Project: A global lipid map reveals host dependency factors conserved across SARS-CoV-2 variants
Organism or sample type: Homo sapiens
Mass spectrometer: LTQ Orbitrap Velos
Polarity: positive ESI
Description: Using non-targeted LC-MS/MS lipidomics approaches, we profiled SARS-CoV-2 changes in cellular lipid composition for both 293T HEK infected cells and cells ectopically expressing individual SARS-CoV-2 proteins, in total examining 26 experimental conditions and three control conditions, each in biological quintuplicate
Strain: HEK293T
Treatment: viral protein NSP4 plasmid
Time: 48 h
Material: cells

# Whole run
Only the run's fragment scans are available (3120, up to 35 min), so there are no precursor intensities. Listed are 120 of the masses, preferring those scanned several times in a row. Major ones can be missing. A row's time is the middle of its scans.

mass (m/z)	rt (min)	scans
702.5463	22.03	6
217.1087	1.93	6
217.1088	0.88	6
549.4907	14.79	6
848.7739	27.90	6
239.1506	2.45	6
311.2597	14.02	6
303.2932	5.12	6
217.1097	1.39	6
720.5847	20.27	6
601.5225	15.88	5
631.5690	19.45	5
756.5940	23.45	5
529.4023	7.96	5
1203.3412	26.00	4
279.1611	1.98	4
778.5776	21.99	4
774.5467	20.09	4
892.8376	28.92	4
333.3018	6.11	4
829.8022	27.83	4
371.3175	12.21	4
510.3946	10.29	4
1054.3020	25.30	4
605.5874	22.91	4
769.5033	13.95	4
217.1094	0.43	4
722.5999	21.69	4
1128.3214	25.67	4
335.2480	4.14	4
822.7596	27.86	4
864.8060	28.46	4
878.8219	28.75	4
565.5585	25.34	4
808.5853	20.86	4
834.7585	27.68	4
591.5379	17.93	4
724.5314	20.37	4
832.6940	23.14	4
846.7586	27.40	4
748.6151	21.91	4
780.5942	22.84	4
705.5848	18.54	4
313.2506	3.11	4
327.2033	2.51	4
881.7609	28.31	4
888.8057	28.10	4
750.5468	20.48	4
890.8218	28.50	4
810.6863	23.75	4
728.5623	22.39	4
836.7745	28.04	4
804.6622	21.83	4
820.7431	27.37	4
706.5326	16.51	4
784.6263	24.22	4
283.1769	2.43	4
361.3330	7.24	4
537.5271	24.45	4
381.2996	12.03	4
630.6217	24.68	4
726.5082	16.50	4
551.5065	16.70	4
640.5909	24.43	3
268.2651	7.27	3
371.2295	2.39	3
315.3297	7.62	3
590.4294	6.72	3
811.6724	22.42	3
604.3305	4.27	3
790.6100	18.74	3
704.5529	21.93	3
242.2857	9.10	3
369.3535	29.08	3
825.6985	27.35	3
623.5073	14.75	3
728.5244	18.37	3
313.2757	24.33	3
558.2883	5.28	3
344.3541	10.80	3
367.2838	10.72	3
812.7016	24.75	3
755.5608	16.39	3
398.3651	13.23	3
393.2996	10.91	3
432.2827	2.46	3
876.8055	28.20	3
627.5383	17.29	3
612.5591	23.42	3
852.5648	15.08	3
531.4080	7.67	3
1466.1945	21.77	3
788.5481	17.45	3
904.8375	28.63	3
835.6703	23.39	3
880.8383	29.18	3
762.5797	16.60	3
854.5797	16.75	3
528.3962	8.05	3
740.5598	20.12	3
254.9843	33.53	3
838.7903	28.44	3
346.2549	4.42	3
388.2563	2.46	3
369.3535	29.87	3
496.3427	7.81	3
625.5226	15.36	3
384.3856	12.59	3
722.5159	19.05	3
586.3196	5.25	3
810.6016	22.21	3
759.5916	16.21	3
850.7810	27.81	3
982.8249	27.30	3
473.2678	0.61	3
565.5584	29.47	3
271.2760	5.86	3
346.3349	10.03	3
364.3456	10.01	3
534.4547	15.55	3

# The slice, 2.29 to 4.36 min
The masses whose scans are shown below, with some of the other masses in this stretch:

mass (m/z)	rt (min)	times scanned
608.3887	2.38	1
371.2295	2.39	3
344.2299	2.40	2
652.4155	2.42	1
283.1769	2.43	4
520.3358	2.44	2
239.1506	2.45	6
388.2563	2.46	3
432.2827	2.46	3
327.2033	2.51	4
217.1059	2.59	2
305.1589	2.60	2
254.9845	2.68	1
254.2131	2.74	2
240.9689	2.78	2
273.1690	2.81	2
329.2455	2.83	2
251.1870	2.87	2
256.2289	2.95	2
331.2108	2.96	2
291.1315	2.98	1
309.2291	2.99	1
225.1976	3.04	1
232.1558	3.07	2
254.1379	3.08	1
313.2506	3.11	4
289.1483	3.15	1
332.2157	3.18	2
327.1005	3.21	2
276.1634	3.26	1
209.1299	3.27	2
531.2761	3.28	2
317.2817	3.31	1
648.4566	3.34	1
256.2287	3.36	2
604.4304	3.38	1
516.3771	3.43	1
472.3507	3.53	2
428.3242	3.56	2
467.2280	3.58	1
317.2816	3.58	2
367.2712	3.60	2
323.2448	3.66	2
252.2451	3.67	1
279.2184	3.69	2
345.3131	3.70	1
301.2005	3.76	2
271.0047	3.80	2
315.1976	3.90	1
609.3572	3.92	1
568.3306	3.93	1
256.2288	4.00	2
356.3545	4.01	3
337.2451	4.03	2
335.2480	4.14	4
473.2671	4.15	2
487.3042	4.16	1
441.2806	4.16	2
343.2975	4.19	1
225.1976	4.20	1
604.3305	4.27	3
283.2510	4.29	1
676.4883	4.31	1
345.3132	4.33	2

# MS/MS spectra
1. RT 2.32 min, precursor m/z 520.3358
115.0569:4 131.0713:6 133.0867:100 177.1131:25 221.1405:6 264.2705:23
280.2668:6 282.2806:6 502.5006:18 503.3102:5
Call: Ion formula C22H50NO12+; adduct and structure open.
Annotated peaks: 503.3102 C22H47O12+ loss of NH3; 282.2806 C18H36NO+; 264.2705 C18H34N+; 221.1405 C10H21O5+; 177.1131 C8H17O4+; 133.0867 C6H13O3+; 131.0713 C6H11O3+

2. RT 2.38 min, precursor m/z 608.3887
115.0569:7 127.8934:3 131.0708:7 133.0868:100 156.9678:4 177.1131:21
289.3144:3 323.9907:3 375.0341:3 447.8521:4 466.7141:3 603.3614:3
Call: [M+NH4]+ of C26H54O14: HO-PEG13-OH, OCCOCCOCCOCCOCCOCCOCCOCCOCCOCCOCCOCCOCCO.
Candidates for C26H54O14 [M+NH4]+, with the chance of each: HO-PEG13-OH, OCCOCCOCCOCCOCCOCCOCCOCCOCCOCCOCCOCCOCCO (0.90); none of these (0.10)
Annotated peaks: 177.1131 C8H17O4+ (piece *CCOCCOCCOCCO); 133.0868 C6H13O3+ (piece *CCOCCOCCO); 131.0708 C6H11O3+

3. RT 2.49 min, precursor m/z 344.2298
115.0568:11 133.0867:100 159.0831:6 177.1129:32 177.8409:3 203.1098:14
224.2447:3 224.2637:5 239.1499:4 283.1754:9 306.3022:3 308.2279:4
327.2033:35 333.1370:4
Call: Likely heptaethylene glycol, OCCOCCOCCOCCOCCOCCOCCO (C14H30O8, [M+NH4]+). A better scan would help confirm this.
Candidates for C14H30O8 [M+NH4]+, with the chance of each: heptaethylene glycol, OCCOCCOCCOCCOCCOCCOCCO (0.90); none of these (0.10)
Annotated peaks: 327.2033 C14H31O8+ loss of NH3; 177.1129 C8H17O4+ (piece *CCOCCOCCOCCO); 133.0867 C6H13O3+ (piece *CCOCCOCCO)

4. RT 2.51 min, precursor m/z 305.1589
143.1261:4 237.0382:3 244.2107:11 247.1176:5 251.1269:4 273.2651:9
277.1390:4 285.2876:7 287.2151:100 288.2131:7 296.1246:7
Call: Ion formula C12H26NaO7+; adduct and structure open. This ion alone may not settle the call. Much of the strong signal is not assigned to this ion.

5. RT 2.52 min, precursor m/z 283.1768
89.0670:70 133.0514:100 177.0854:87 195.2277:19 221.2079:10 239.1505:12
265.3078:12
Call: Tentative composition C12H27O7+. A better scan would help confirm this. Much of the strong signal is not assigned to this ion.

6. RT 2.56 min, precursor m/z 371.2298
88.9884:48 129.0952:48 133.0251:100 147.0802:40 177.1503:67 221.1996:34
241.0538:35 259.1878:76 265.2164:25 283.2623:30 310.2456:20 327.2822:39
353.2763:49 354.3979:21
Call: Ion formula C16H35O9+; adduct and structure open. A better scan would help confirm this. Much of the strong signal is not assigned to this ion.

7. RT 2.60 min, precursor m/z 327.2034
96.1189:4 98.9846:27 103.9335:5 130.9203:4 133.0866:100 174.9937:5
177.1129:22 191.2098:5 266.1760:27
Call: Tentative composition C14H31O8+. This ion alone may not settle the call.
Annotated peaks: 177.1129 C8H17O4+; 133.0866 C6H13O3+

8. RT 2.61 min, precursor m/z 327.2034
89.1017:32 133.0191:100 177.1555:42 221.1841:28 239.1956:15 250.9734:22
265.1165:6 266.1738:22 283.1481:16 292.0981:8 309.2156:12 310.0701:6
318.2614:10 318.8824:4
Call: Ion formula C14H31O8+; adduct and structure open. A better scan would help confirm this. Much of the strong signal is not assigned to this ion.

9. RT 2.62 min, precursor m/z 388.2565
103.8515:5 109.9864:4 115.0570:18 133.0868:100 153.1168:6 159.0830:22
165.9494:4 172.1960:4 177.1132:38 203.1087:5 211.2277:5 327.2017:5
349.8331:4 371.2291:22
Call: Likely Octaethylene glycol, OCCOCCOCCOCCOCCOCCOCCOCCO (C16H34O9, [M+NH4]+). A better scan would help confirm this.
Candidates for C16H34O9 [M+NH4]+, with the chance of each: Octaethylene glycol, OCCOCCOCCOCCOCCOCCOCCOCCO (0.72); none of these (0.28)
Annotated peaks: 371.2291 C16H35O9+ loss of NH3; 203.1087 C13H15O2+; 177.1132 C8H17O4+ (piece *CCOCCOCCOCCO); 133.0868 C6H13O3+ (piece *CCOCCOCCO)

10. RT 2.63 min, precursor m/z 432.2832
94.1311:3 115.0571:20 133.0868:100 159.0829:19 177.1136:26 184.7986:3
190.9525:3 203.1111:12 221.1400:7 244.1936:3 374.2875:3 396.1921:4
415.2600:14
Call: Likely Nonaethylene glycol, OCCOCCOCCOCCOCCOCCOCCOCCOCCO (C18H38O10, [M+NH4]+).
Candidates for C18H38O10 [M+NH4]+, with the chance of each: Nonaethylene glycol, OCCOCCOCCOCCOCCOCCOCCOCCOCCO (0.79); none of these (0.21)
Annotated peaks: 221.1400 C10H21O5+ (piece *CCOCCOCCOCCOCCO); 177.1136 C8H17O4+ (piece *CCOCCOCCOCCO); 133.0868 C6H13O3+ (piece *CCOCCOCCO)

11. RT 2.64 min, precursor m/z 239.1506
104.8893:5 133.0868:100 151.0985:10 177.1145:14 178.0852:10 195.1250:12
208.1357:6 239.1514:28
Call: [M+H]+ of C10H22O6; a weak lead is pentaethylene glycol, OCCOCCOCCOCCOCCO or something close to it. A better scan would help confirm this.
Candidates for C10H22O6 [M+H]+, with the chance of each: pentaethylene glycol, OCCOCCOCCOCCOCCO (0.27); none of these (0.73)
Annotated peaks: 239.1514 C10H23O6+ precursor; 133.0868 C6H13O3+

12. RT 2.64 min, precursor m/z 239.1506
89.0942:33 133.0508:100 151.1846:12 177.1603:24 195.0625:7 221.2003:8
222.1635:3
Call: Tentative composition C10H23O6+. A better scan would help confirm this. Much of the strong signal is not assigned to this ion.

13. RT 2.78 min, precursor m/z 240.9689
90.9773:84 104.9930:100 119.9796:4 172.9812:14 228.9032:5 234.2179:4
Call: Probably not a sample metabolite as such: salt cluster ion, C4H5O6Na4+.

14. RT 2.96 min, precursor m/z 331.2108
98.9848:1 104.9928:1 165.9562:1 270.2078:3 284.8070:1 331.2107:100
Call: Tentative composition C15H32NaO6+. This ion alone may not settle the call.

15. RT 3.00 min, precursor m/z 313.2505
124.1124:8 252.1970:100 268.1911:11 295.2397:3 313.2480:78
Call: Candidate ion formulas, none certain: C17H33N2O3+ 0.86. If right, neutral C17H32N2O3, [M+H]+. Under C17H33N2O3+: peaks explained: 252.1970 C15H26NO2+, 124.1124 C8H14N+. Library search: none.

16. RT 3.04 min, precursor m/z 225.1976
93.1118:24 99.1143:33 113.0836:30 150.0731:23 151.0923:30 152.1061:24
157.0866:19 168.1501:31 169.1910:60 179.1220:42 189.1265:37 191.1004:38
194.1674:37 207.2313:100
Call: No confident formula. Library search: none.

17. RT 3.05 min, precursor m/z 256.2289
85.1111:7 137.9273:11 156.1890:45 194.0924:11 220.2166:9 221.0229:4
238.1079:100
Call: Ion formula C15H30NO2+; adduct and structure open. A better scan would help confirm this. Much of the strong signal is not assigned to this ion.

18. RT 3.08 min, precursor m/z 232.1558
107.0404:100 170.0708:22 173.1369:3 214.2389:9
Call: Tentative composition C11H22NO4+. Much of the strong signal is not assigned to this ion.

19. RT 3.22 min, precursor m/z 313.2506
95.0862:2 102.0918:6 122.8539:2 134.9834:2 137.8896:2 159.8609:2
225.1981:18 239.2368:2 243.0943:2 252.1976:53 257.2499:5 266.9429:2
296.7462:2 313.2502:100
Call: Candidate ion formulas, none certain: C17H33N2O3+ 0.63. If right, neutral C17H32N2O3, [M+H]+. Under C17H33N2O3+: assigned product ions: 257.2499 C16H33O2+, 252.1976 C15H26NO2+, 225.1981 C13H25N2O+, 102.0918 C5H12NO+. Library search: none.

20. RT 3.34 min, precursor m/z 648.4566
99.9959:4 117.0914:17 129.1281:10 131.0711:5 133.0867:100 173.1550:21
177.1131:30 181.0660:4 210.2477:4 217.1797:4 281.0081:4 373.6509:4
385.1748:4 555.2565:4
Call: Likely formula C30H62O13 ([M+NH4]+, ion C30H66NO13+).
Candidates for C30H62O13 [M+NH4]+, with the chance of each: CCCCCCOCCOCCOCCOCCOCCOCCOCCOCCOCCOCCOCCOCCO (0.48); CCC(C)CCOCCOCCOCCOCCOCCOCCOCCOCCOCCOCCOCCOCCO (in silico) (0.03); none of these (0.49)
Annotated peaks: 177.1131 C8H17O4+; 173.1550 C10H21O2+; 133.0867 C6H13O3+; 131.0711 C6H11O3+; 129.1281 C8H17O+; 117.0914 C6H13O2+

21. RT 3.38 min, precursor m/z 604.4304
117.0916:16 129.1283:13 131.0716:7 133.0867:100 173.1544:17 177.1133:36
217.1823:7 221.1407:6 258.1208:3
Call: Likely formula C28H58O12 ([M+NH4]+, ion C28H62NO12+).
Candidates for C28H58O12 [M+NH4]+, with the chance of each: CCCCCCOCCOCCOCCOCCOCCOCCOCCOCCOCCOCCOCCO (0.47); CCC(C)CCOCCOCCOCCOCCOCCOCCOCCOCCOCCOCCOCCO (in silico) (0.05); none of these (0.48)
Annotated peaks: 177.1133 C8H17O4+; 173.1544 C10H21O2+; 133.0867 C6H13O3+; 131.0716 C6H11O3+; 129.1283 C8H17O+; 117.0916 C6H13O2+

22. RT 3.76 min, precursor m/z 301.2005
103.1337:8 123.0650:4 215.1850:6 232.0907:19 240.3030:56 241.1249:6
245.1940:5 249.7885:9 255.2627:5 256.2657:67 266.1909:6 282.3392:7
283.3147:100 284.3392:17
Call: Ion formula C14H30NaO5+; adduct and structure open. This ion alone may not settle the call. Much of the strong signal is not assigned to this ion.

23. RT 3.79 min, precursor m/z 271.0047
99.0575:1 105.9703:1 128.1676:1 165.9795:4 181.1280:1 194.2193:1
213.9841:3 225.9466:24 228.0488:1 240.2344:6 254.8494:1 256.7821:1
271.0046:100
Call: Likely inorganic or metal-containing ion.

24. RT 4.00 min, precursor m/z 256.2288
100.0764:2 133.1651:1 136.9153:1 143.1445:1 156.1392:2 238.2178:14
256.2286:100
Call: Tentative composition C15H30NO2+.
Annotated peaks: 256.2286 C15H30NO2+ precursor; 238.2178 C15H28NO+ loss of H2O; 156.1392 C9H18NO+; 143.1445 C9H19O+; 100.0764 C5H10NO+

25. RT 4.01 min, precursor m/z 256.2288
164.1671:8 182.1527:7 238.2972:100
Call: Tentative composition C15H30NO2+. Much of the strong signal is not assigned to this ion.

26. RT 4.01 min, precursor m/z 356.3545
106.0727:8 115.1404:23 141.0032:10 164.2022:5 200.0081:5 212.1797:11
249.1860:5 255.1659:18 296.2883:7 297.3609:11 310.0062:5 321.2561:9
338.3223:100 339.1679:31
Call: Tentative composition C22H46NO2+. Much of the strong signal is not assigned to this ion.

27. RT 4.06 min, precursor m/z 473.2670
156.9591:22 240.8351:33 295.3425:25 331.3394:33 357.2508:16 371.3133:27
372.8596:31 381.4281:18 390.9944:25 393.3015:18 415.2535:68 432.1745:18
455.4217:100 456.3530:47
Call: Tentative composition C26H37N2O6+. This ion alone may not settle the call. Much of the strong signal is not assigned to this ion.

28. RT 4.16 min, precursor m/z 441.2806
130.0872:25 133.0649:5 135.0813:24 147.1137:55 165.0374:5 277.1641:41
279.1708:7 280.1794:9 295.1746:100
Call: Candidate ion formulas, none certain: C23H41N2O4S+ 0.80. If right, neutral C23H40N2O4S, [M+H]+. Under C23H41N2O4S+: assigned ions: 295.1746 C17H27O2S+, 277.1641 C17H25OS+, 165.0374 C9H9OS+, 147.1137 C6H15N2O2+, 135.0813 C9H11O+, 133.0649 C9H9O+, 130.0872 C6H12NO2+. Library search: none.

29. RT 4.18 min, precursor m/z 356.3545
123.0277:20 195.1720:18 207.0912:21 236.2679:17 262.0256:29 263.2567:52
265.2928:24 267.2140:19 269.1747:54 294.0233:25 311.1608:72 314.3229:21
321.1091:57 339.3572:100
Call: Tentative composition C22H46NO2+. Much of the strong signal is not assigned to this ion.

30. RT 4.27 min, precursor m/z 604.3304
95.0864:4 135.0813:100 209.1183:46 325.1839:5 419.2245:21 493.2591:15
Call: Likely CC(C)(c1ccc(O)cc1)c1ccc(OCC(O)COc2ccc(C(C)(C)c3ccc(OCC(O)CO)cc3)cc2)cc1 (C36H42O7, [M+NH4]+).
Candidates for C36H42O7 [M+NH4]+, with the chance of each: CC(C)(c1ccc(O)cc1)c1ccc(OCC(O)COc2ccc(C(C)(C)c3ccc(OCC(O)CO)cc3)cc2)cc1 (0.75); CC(C)(c1ccc(OCC(O)CO)cc1)c1ccc(Oc2ccc(C(C)(C)c3ccc(OCC(O)CO)cc3)cc2)cc1 (0.04); none of these (0.21)
Annotated peaks: 419.2245 C27H31O4+; 209.1183 C12H17O3+ (piece *C(C)(C)c1ccc(OCC(O)CO)cc1); 135.0813 C9H11O+ (piece *C(C)(C)c1ccc(O)cc1); 95.0864 C7H11+

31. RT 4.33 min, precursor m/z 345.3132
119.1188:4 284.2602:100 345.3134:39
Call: Tentative composition C19H41N2O3+.
Candidates for C19H40N2O3 [M+H]+, with the chance of each: C[N+](C)([O-])CCCNC(=O)CCCCCCCCCCCCCO (in silico) (0.13); none of these (0.87)
Annotated peaks: 345.3134 C19H41N2O3+ precursor; 284.2602 C17H34NO2+ loss of C2H7NO

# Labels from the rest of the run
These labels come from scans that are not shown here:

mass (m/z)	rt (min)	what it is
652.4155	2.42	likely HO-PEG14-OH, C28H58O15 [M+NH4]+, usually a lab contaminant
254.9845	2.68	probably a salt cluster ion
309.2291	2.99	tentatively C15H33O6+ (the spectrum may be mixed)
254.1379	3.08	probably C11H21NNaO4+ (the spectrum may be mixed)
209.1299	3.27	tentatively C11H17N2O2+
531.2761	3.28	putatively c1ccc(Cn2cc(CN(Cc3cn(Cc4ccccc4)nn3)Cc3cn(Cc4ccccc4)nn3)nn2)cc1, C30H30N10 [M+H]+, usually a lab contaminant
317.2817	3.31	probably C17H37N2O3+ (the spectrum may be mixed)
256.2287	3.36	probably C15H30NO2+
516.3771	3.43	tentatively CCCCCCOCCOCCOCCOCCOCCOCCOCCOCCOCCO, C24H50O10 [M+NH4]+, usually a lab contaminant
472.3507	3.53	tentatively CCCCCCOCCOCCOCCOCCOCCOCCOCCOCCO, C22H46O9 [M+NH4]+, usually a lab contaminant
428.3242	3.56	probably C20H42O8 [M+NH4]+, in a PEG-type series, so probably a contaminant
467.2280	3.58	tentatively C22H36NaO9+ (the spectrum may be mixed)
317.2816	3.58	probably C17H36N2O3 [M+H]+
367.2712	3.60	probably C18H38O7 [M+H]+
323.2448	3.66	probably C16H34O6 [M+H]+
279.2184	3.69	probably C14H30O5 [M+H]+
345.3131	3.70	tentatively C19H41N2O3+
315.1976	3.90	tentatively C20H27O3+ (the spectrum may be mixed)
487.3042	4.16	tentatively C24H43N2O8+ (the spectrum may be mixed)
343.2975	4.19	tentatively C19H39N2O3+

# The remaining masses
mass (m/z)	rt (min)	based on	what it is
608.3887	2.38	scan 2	HO-PEG13-OH, C26H54O14 [M+NH4]+, usually a lab contaminant
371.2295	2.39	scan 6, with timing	probably [M+H]+ of the molecule that gives 388.2563 (likely Octaethylene glycol), usually a lab contaminant
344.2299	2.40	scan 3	likely heptaethylene glycol, C14H30O8 [M+NH4]+, usually a lab contaminant
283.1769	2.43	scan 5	tentatively C12H27O7+ (the spectrum may be mixed)
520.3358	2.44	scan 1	C22H50NO12+
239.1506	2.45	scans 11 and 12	tentatively pentaethylene glycol or an isomer, C10H22O6 [M+H]+, usually a lab contaminant
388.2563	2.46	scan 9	likely Octaethylene glycol, C16H34O9 [M+NH4]+, usually a lab contaminant
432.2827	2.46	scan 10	likely Nonaethylene glycol, C18H38O10 [M+NH4]+, usually a lab contaminant
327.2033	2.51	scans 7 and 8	tentatively C14H31O8+
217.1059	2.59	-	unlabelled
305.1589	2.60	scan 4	probably C12H26NaO7+ (the spectrum may be mixed)
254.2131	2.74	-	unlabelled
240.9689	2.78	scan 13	probably a salt cluster ion
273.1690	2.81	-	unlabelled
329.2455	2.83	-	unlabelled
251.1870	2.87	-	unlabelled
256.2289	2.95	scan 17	probably C15H30NO2+ (the spectrum may be mixed)
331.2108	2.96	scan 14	tentatively C15H32NaO6+
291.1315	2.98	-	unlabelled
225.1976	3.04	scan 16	unlabelled
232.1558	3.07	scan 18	tentatively C11H22NO4+ (the spectrum may be mixed)
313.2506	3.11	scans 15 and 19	unlabelled
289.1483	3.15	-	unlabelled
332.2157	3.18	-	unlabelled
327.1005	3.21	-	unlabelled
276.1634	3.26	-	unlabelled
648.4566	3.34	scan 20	probably C30H62O13 [M+NH4]+, in a PEG-type series, so probably a contaminant
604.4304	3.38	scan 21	probably C28H58O12 [M+NH4]+, in a PEG-type series, so probably a contaminant
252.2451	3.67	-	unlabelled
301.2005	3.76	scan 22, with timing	probably [M+Na]+ of the molecule that gives 279.2184 (C14H30O5)
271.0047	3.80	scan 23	probably an inorganic or metal-containing ion
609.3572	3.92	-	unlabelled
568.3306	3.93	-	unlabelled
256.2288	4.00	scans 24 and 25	tentatively C15H30NO2+
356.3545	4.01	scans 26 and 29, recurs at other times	tentatively C22H46NO2+ (the spectrum may be mixed) (perhaps background, or a peak's tail)
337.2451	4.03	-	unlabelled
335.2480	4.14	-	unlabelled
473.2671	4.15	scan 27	tentatively C26H37N2O6+ (the spectrum may be mixed)
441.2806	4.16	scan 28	unlabelled
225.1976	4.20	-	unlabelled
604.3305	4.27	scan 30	likely CC(C)(c1ccc(O)cc1)c1ccc(OCC(O)COc2ccc(C(C)(C)c3ccc(OCC(O)CO)cc3)cc2)cc1, C36H42O7 [M+NH4]+, usually a lab contaminant
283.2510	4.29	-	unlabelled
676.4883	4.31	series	likely a PEG-type polymer or detergent, in a series with steps of C2H4O
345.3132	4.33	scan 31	tentatively C19H41N2O3+

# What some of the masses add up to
- At 2.46 min, 2 masses probably come from one molecule, likely Octaethylene glycol (C16H34O9), usually a lab contaminant: 388.2563 [M+NH4]+ and 371.2295 [M+H]+.
- At 3.69 min, 2 masses probably come from one molecule, C14H30O5: 279.2184 [M+H]+ and 301.2005 [M+Na]+.